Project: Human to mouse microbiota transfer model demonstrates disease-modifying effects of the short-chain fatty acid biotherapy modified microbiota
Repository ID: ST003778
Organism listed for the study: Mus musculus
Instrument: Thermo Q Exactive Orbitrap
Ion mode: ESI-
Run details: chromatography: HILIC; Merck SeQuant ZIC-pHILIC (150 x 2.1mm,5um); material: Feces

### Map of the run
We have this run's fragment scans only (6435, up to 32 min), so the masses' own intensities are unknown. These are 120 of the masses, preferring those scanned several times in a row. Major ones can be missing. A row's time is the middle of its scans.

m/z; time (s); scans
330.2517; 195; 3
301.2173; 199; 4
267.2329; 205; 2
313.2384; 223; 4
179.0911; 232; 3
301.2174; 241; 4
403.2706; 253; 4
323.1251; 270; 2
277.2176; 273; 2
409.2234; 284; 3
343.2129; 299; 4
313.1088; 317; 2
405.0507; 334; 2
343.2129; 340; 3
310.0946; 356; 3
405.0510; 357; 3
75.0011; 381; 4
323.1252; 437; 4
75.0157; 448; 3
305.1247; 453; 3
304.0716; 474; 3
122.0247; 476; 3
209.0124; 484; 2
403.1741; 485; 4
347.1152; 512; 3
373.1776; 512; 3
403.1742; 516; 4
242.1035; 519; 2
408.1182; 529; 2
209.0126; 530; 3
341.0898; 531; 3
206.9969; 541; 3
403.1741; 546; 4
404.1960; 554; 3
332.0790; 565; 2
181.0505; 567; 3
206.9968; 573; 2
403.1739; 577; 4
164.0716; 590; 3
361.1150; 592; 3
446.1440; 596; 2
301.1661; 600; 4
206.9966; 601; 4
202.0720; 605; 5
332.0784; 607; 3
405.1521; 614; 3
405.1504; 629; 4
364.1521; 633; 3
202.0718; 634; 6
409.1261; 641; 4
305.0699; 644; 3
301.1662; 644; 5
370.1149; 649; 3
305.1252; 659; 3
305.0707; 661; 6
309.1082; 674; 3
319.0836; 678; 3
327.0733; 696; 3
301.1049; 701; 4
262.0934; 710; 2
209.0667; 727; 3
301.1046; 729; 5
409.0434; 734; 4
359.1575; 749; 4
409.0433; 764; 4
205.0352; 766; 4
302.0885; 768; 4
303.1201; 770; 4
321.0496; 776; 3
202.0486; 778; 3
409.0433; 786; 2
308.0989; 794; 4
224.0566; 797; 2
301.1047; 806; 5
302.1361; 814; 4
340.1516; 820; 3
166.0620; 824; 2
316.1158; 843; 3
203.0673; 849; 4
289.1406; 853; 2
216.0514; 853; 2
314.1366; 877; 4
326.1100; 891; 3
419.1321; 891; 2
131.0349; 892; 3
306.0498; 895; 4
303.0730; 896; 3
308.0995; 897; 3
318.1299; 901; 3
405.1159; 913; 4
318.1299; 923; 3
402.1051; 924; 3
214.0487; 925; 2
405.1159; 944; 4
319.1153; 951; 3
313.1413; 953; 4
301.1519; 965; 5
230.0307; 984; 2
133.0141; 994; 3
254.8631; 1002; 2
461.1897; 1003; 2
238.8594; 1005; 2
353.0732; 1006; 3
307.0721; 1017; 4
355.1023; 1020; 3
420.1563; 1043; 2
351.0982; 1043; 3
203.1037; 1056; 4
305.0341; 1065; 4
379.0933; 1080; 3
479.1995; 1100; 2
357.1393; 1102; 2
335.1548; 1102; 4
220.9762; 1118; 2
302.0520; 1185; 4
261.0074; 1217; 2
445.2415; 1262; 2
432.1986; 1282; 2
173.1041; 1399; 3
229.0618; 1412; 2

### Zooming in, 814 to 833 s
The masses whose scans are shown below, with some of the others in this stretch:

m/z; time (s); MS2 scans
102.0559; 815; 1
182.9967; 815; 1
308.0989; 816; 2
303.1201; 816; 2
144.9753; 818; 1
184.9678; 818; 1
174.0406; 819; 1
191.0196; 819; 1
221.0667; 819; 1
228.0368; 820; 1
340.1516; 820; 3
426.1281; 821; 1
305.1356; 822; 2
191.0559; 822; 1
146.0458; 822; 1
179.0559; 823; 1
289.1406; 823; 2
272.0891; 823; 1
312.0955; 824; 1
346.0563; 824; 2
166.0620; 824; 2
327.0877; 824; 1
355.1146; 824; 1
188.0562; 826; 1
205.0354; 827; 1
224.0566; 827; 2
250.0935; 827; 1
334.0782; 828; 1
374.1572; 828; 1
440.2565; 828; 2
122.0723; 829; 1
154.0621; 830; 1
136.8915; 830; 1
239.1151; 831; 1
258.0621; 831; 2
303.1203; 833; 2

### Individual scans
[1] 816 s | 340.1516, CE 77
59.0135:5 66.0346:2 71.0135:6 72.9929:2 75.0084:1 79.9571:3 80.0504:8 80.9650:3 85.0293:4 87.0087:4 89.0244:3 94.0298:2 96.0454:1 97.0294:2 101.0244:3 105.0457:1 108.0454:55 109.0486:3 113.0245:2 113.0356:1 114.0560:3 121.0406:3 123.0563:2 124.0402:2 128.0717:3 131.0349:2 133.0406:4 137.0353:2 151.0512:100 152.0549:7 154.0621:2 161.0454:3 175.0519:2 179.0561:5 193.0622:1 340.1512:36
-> Ion formula probably C15H22N3O6-.
Peak formulas, by exact mass: 59.0135 C2H3O2-; 71.0135 C3H3O2-; 80.0504 C5H6N-; 85.0293 C4H5O2-; 108.0454 C6H6NO-; 151.0512 C7H7N2O2- loss of C8H15NO4; 179.0561 C6H11O6- loss of C9H11N3; 340.1512 precursor

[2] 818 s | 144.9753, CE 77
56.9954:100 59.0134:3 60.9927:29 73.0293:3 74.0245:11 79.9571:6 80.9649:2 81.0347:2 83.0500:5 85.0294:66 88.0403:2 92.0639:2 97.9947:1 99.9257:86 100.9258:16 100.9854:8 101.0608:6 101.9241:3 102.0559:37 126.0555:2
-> No confident match or formula.

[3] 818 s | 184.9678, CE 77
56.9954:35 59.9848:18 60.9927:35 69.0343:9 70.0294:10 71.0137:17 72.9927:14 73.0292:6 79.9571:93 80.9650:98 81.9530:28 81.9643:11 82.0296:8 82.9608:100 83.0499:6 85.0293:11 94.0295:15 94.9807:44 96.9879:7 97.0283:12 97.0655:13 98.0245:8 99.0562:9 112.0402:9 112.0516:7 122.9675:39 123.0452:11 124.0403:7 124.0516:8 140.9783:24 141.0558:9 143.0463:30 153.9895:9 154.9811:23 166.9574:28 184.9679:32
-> Precursor loses H2O to 166.9574, CO2 to 140.9783.

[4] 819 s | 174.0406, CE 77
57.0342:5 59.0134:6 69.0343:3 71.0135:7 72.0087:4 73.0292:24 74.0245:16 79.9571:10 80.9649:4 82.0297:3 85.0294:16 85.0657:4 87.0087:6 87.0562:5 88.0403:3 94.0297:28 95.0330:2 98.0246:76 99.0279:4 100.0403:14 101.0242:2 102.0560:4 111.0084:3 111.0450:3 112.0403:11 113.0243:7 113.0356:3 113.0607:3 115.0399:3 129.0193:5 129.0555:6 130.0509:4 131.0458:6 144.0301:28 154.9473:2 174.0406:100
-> Ion formula C6H8NO5-; adduct and structure open.
Peak formulas, by exact mass: 57.0342 C3H5O- loss of C3H3NO4; 59.0134 C2H3O2- loss of C4H5NO3; 71.0135 C3H3O2- loss of C3H5NO3; 72.0087 C2H2NO2- loss of C4H6O3; 73.0292 C3H5O2- loss of C3H3NO3; 74.0245 C2H4NO2- loss of C4H4O3; 85.0294 C4H5O2- loss of C2H3NO3; 87.0087 C3H3O3- loss of C3H5NO2; 94.0297 C5H4NO- loss of CH4O4; 98.0246 C4H4NO2- loss of C2H4O3; 100.0403 C4H6NO2- loss of C2H2O3; 102.0560 C4H8NO2- loss of C2O3; 112.0403 C5H6NO2- loss of CH2O3; 113.0243 C5H5O3- loss of CH3NO2; 115.0399 C5H7O3- loss of CHNO2; 129.0193 C5H5O4- loss of CH3NO; 130.0509 C5H8NO3- loss of CO2; 144.0301 C5H6NO4- loss of CH2O; 174.0406 precursor

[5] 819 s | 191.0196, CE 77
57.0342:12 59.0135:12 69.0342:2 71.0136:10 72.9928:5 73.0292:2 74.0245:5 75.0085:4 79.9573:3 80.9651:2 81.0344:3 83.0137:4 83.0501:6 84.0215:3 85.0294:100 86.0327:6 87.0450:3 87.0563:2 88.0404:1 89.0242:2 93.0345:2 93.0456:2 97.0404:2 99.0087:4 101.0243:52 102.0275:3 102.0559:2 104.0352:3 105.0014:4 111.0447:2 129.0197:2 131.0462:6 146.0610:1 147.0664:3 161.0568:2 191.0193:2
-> Ion C6H7O7-, likely [M-H]- of C6H8O7; structure open.
Peak formulas, by exact mass: 57.0342 C3H5O- loss of C3H2O6; 59.0135 C2H3O2- loss of C4H4O5; 71.0136 C3H3O2- loss of C3H4O5; 72.9928 C2HO3- loss of C4H6O4; 85.0294 C4H5O2- loss of C2H2O5; 99.0087 C4H3O3- loss of C2H4O4; 101.0243 C4H5O3- loss of C2H2O4; 191.0193 precursor
Ranked candidates for C6H8O7 [M-H]-: Citric acid, O=C(O)CC(O)(CC(=O)O)C(=O)O (4%); 3-hydroxypropane-1,1,3-tricarboxylic acid, O=C(O)C(O)CC(C(=O)O)C(=O)O (3%); Glucaro-1,4-lactone, O=C1OC(C(O)C(=O)O)C(O)C1O (3%); other (90%)

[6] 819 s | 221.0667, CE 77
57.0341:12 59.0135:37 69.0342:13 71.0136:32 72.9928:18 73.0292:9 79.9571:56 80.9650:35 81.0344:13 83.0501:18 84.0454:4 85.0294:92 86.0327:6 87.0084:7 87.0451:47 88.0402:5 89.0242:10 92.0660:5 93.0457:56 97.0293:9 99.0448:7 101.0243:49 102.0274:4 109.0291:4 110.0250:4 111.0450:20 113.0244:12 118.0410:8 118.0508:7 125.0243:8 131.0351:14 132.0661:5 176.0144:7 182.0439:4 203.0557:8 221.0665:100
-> Ion C8H13O7-, likely [M-H]- of C8H14O7; structure open.
Peak formulas, by exact mass: 57.0341 C3H5O- loss of C5H8O6; 59.0135 C2H3O2- loss of C6H10O5; 69.0342 C4H5O- loss of C4H8O6; 71.0136 C3H3O2- loss of C5H10O5; 72.9928 C2HO3- loss of C6H12O4; 73.0292 C3H5O2- loss of C5H8O5; 81.0344 C5H5O- loss of C3H8O6; 83.0501 C5H7O- loss of C3H6O6; 85.0294 C4H5O2- loss of C4H8O5; 87.0084 C3H3O3- loss of C5H10O4; 87.0451 C4H7O2- loss of C4H6O5; 89.0242 C3H5O3- loss of C5H8O4; 97.0293 C5H5O2- loss of C3H8O5; 99.0448 C5H7O2- loss of C3H6O5; 101.0243 C4H5O3- loss of C4H8O4; 109.0291 C6H5O2-; 111.0450 C6H7O2- loss of C2H6O5; 113.0244 C5H5O3- loss of C3H8O4; 125.0243 C6H5O3-; 131.0351 C5H7O4- loss of C3H6O3; 203.0557 C8H11O6- loss of H2O; 221.0665 precursor

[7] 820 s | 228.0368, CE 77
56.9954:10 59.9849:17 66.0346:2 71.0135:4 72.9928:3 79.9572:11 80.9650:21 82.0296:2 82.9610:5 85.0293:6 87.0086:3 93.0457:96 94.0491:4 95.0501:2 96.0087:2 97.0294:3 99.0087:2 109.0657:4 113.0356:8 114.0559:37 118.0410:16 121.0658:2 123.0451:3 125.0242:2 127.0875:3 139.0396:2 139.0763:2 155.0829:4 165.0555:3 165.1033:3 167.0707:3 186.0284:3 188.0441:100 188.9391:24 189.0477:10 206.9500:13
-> Unassigned.

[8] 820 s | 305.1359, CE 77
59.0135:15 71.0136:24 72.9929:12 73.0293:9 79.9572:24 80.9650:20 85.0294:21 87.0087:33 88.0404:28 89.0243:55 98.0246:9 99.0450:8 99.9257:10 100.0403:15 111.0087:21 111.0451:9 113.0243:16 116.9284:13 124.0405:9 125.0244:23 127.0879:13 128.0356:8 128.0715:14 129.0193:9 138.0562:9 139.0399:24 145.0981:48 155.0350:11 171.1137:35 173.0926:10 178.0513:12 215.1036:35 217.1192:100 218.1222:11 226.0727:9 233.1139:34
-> Ion C12H21N2O7-, likely [M-H]- of C12H22N2O7; structure open.
Peak formulas, by exact mass: 59.0135 C2H3O2-; 71.0136 C3H3O2-; 72.9929 C2HO3-; 73.0293 C3H5O2-; 85.0294 C4H5O2-; 87.0087 C3H3O3-; 88.0404 C3H6NO2-; 89.0243 C3H5O3-; 98.0246 C4H4NO2-; 99.0450 C5H7O2-; 100.0403 C4H6NO2-; 111.0087 C5H3O3- loss of C7H18N2O4; 111.0451 C6H7O2- loss of C6H14N2O5; 113.0243 C5H5O3- loss of C7H16N2O4; 124.0405 C6H6NO2- loss of C6H15NO5; 125.0244 C6H5O3- loss of C6H16N2O4; 127.0879 C6H11N2O- loss of C6H10O6; 128.0356 C5H6NO3- loss of C7H15NO4; 128.0715 C6H10NO2- loss of C6H11NO5; 129.0193 C5H5O4- loss of C7H16N2O3; 138.0562 C7H8NO2- loss of C5H13NO5; 139.0399 C7H7O3- loss of C5H14N2O4; 145.0981 C6H13N2O2- loss of C6H8O5; 155.0350 C7H7O4- loss of C5H14N2O3; 171.1137 C8H15N2O2- loss of C4H6O5; 173.0926 C7H13N2O3- loss of C5H8O4; 178.0513 C9H8NO3-; 215.1036 C9H15N2O4- loss of C3H6O3; 217.1192 C9H17N2O4- loss of C3H4O3; 226.0727 C10H12NO5-; 233.1139 C9H17N2O5- loss of C3H4O2

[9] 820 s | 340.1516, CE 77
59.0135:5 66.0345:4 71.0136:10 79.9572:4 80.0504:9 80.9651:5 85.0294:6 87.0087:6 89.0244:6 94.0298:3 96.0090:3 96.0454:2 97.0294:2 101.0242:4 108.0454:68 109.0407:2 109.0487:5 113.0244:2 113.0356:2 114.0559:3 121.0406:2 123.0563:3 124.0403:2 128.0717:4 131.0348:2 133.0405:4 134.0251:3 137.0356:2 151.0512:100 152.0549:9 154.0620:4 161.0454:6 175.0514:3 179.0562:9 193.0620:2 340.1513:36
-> Ion formula probably C15H22N3O6-.
Peak formulas, by exact mass: 59.0135 C2H3O2-; 71.0136 C3H3O2-; 80.0504 C5H6N-; 85.0294 C4H5O2-; 87.0087 C3H3O3-; 89.0244 C3H5O3-; 108.0454 C6H6NO-; 128.0717 C6H10NO2-; 133.0405 C7H5N2O-; 151.0512 C7H7N2O2- loss of C8H15NO4; 154.0620 C6H8N3O2- loss of C9H14O4; 161.0454 C6H9O5- loss of C9H13N3O; 179.0562 C6H11O6- loss of C9H11N3; 340.1513 precursor

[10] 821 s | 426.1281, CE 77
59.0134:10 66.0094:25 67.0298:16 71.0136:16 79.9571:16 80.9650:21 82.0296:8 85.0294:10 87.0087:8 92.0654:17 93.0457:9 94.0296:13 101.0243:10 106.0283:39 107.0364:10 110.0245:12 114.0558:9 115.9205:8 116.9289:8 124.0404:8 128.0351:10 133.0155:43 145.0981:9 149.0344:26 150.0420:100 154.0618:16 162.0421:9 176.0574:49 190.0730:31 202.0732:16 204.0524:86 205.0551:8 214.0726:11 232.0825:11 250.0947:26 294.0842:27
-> Precursor loses C6H8O6 to 250.0947. Small ions: 162.0421 C6H4N5O-, 154.0618 C6H8N3O2-, 145.0981 C6H13N2O2-, 128.0351 C5H6NO3-, 124.0404 C6H6NO2-, 114.0558 C5H8NO2-, 110.0245 C5H4NO2-, 107.0364 C4H3N4-, 101.0243 C4H5O3-, 94.0296 C5H4NO-, 93.0457 C5H5N2-, 87.0087 C3H3O3-, 85.0294 C4H5O2-, 82.0296 C4H4NO-, 71.0136 C3H3O2-, 67.0298 C3H3N2-, 59.0134 C2H3O2-. Tentative formulas, best first: C17H24N5O4S2-, score 0.12.

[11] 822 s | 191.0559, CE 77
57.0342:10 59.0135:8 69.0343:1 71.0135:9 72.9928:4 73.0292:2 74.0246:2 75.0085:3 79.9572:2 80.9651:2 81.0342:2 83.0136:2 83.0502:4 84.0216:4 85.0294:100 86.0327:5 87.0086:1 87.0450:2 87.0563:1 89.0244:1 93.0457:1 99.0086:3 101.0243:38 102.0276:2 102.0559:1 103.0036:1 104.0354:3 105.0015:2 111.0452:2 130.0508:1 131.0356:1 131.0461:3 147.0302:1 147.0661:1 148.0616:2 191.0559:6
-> Ion formula C7H11O6-; adduct and structure open.
Peak formulas, by exact mass: 57.0342 C3H5O- loss of C4H6O5; 59.0135 C2H3O2- loss of C5H8O4; 71.0135 C3H3O2- loss of C4H8O4; 85.0294 C4H5O2- loss of C3H6O4; 101.0243 C4H5O3- loss of C3H6O3; 191.0559 precursor

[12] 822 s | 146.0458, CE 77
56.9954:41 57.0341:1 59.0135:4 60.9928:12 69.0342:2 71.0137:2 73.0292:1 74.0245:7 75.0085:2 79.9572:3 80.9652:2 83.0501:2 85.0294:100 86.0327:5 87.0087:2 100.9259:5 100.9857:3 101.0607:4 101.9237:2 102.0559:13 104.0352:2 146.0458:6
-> Ion C5H8NO4-, likely [M-H]- of C5H9NO4; structure open.
Peak formulas, by exact mass: 59.0135 C2H3O2- loss of C3H5NO2; 60.9928 CHO3- loss of C4H7NO; 74.0245 C2H4NO2- loss of C3H4O2; 85.0294 C4H5O2- loss of CH3NO2; 102.0559 C4H8NO2- loss of CO2; 146.0458 precursor
Ranked candidates for C5H9NO4 [M-H]-: 3-Aminopentanedioic acid, NC(CC(=O)O)CC(=O)O (21%); other (79%)

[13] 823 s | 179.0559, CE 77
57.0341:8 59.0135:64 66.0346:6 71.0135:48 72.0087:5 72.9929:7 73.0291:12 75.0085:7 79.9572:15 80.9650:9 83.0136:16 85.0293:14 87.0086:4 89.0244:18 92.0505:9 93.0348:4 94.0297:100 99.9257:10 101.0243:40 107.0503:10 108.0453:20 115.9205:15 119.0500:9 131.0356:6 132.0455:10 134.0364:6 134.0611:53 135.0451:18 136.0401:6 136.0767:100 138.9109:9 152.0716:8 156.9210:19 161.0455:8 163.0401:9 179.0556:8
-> Ion C6H11O6-, likely [M-H]- of C6H12O6; structure open. Some main peaks are unassigned, so the spectrum may be mixed.

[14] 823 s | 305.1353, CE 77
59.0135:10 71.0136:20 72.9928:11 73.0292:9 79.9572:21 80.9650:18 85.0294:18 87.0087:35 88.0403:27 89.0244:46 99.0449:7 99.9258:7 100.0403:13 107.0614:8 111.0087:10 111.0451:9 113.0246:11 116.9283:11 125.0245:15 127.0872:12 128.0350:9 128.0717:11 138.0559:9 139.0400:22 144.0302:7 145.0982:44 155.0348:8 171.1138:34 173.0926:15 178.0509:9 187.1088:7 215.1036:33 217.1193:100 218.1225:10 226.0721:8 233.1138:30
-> Ion C12H21N2O7-, likely [M-H]- of C12H22N2O7; structure open.
Peak formulas, by exact mass: 59.0135 C2H3O2-; 71.0136 C3H3O2-; 72.9928 C2HO3-; 73.0292 C3H5O2-; 85.0294 C4H5O2-; 87.0087 C3H3O3-; 88.0403 C3H6NO2-; 89.0244 C3H5O3-; 99.0449 C5H7O2-; 100.0403 C4H6NO2-; 107.0614 C6H7N2- loss of C6H14O7; 111.0087 C5H3O3- loss of C7H18N2O4; 111.0451 C6H7O2- loss of C6H14N2O5; 113.0246 C5H5O3- loss of C7H16N2O4; 125.0245 C6H5O3- loss of C6H16N2O4; 127.0872 C6H11N2O- loss of C6H10O6; 128.0350 C5H6NO3- loss of C7H15NO4; 128.0717 C6H10NO2- loss of C6H11NO5; 138.0559 C7H8NO2- loss of C5H13NO5; 139.0400 C7H7O3- loss of C5H14N2O4; 144.0302 C5H6NO4- loss of C7H15NO3; 145.0982 C6H13N2O2- loss of C6H8O5; 155.0348 C7H7O4- loss of C5H14N2O3; 171.1138 C8H15N2O2- loss of C4H6O5; 173.0926 C7H13N2O3- loss of C5H8O4; 178.0509 C9H8NO3-; 187.1088 C8H15N2O3- loss of C4H6O4; 215.1036 C9H15N2O4- loss of C3H6O3; 217.1193 C9H17N2O4- loss of C3H4O3; 226.0721 C10H12NO5-; 233.1138 C9H17N2O5- loss of C3H4O2

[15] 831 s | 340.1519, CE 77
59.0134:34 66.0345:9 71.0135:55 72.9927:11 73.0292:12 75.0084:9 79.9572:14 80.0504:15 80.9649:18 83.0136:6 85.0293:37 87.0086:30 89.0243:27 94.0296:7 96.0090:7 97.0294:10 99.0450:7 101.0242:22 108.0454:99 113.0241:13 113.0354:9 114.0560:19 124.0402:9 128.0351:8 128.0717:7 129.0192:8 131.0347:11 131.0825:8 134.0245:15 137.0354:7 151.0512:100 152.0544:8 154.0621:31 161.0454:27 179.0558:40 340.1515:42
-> Ion formula probably C15H22N3O6-.
Peak formulas, by exact mass: 59.0134 C2H3O2-; 66.0345 C4H4N-; 71.0135 C3H3O2-; 72.9927 C2HO3-; 73.0292 C3H5O2-; 75.0084 C2H3O3-; 80.0504 C5H6N-; 83.0136 C4H3O2-; 85.0293 C4H5O2-; 87.0086 C3H3O3-; 89.0243 C3H5O3-; 94.0296 C5H4NO-; 96.0090 C4H2NO2-; 97.0294 C5H5O2-; 99.0450 C5H7O2-; 101.0242 C4H5O3-; 108.0454 C6H6NO-; 113.0241 C5H5O3-; 113.0354 C4H5N2O2-; 114.0560 C5H8NO2-; 124.0402 C6H6NO2-; 128.0351 C5H6NO3-; 128.0717 C6H10NO2-; 129.0192 C5H5O4-; 131.0347 C5H7O4-; 131.0825 C5H11N2O2-; 134.0245 C7H4NO2-; 137.0354 C6H5N2O2-; 151.0512 C7H7N2O2- loss of C8H15NO4; 154.0621 C6H8N3O2- loss of C9H14O4; 161.0454 C6H9O5- loss of C9H13N3O; 179.0558 C6H11O6- loss of C9H11N3; 340.1515 precursor

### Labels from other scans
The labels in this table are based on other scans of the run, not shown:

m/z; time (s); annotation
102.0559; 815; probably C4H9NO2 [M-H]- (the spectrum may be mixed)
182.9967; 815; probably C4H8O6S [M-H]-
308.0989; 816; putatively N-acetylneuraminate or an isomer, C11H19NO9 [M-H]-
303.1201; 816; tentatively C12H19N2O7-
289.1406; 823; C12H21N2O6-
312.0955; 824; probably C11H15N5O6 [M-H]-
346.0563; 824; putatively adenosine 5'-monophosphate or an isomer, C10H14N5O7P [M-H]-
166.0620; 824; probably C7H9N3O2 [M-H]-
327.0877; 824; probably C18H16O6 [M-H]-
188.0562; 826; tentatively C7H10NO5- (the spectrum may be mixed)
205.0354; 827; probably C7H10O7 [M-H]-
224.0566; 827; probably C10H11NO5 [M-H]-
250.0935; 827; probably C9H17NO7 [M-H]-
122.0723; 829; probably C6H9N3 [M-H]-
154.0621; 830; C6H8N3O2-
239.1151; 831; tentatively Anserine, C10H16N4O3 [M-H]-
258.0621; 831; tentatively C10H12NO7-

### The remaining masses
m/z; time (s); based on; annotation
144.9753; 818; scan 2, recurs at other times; unlabelled (perhaps background, or a peak's tail)
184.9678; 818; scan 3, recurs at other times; unlabelled (perhaps background, or a peak's tail)
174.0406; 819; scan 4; C6H8NO5-
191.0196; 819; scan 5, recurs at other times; probably C6H8O7 [M-H]- (perhaps background, or a peak's tail)
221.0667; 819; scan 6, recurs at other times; probably C8H14O7 [M-H]- (perhaps background, or a peak's tail)
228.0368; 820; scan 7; unlabelled
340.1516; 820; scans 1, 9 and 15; tentatively C15H22N3O6-
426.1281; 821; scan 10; unlabelled
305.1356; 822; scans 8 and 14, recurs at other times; probably C12H22N2O7 [M-H]- (perhaps background, or a peak's tail)
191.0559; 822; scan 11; C7H11O6-
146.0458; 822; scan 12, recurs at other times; probably C5H9NO4 [M-H]- (perhaps background, or a peak's tail)
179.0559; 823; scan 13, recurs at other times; probably C6H12O6 [M-H]- (the spectrum may be mixed) (perhaps background, or a peak's tail)
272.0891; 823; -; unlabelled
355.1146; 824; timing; probably [2M+Na-2H]- of the molecule that gives 166.0620 (C7H9N3O2)
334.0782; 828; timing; probably [M+Na-2H]- of the molecule that gives 312.0955 (C11H15N5O6)
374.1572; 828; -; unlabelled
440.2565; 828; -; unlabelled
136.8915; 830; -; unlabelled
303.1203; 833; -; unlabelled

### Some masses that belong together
- At 824 s, 2 masses probably come from one molecule, C11H15N5O6: 312.0955 [M-H]- and 334.0782 [M+Na-2H]-.
- At 824 s, 2 masses probably come from one molecule, C7H9N3O2: 166.0620 [M-H]- and 355.1146 [2M+Na-2H]-.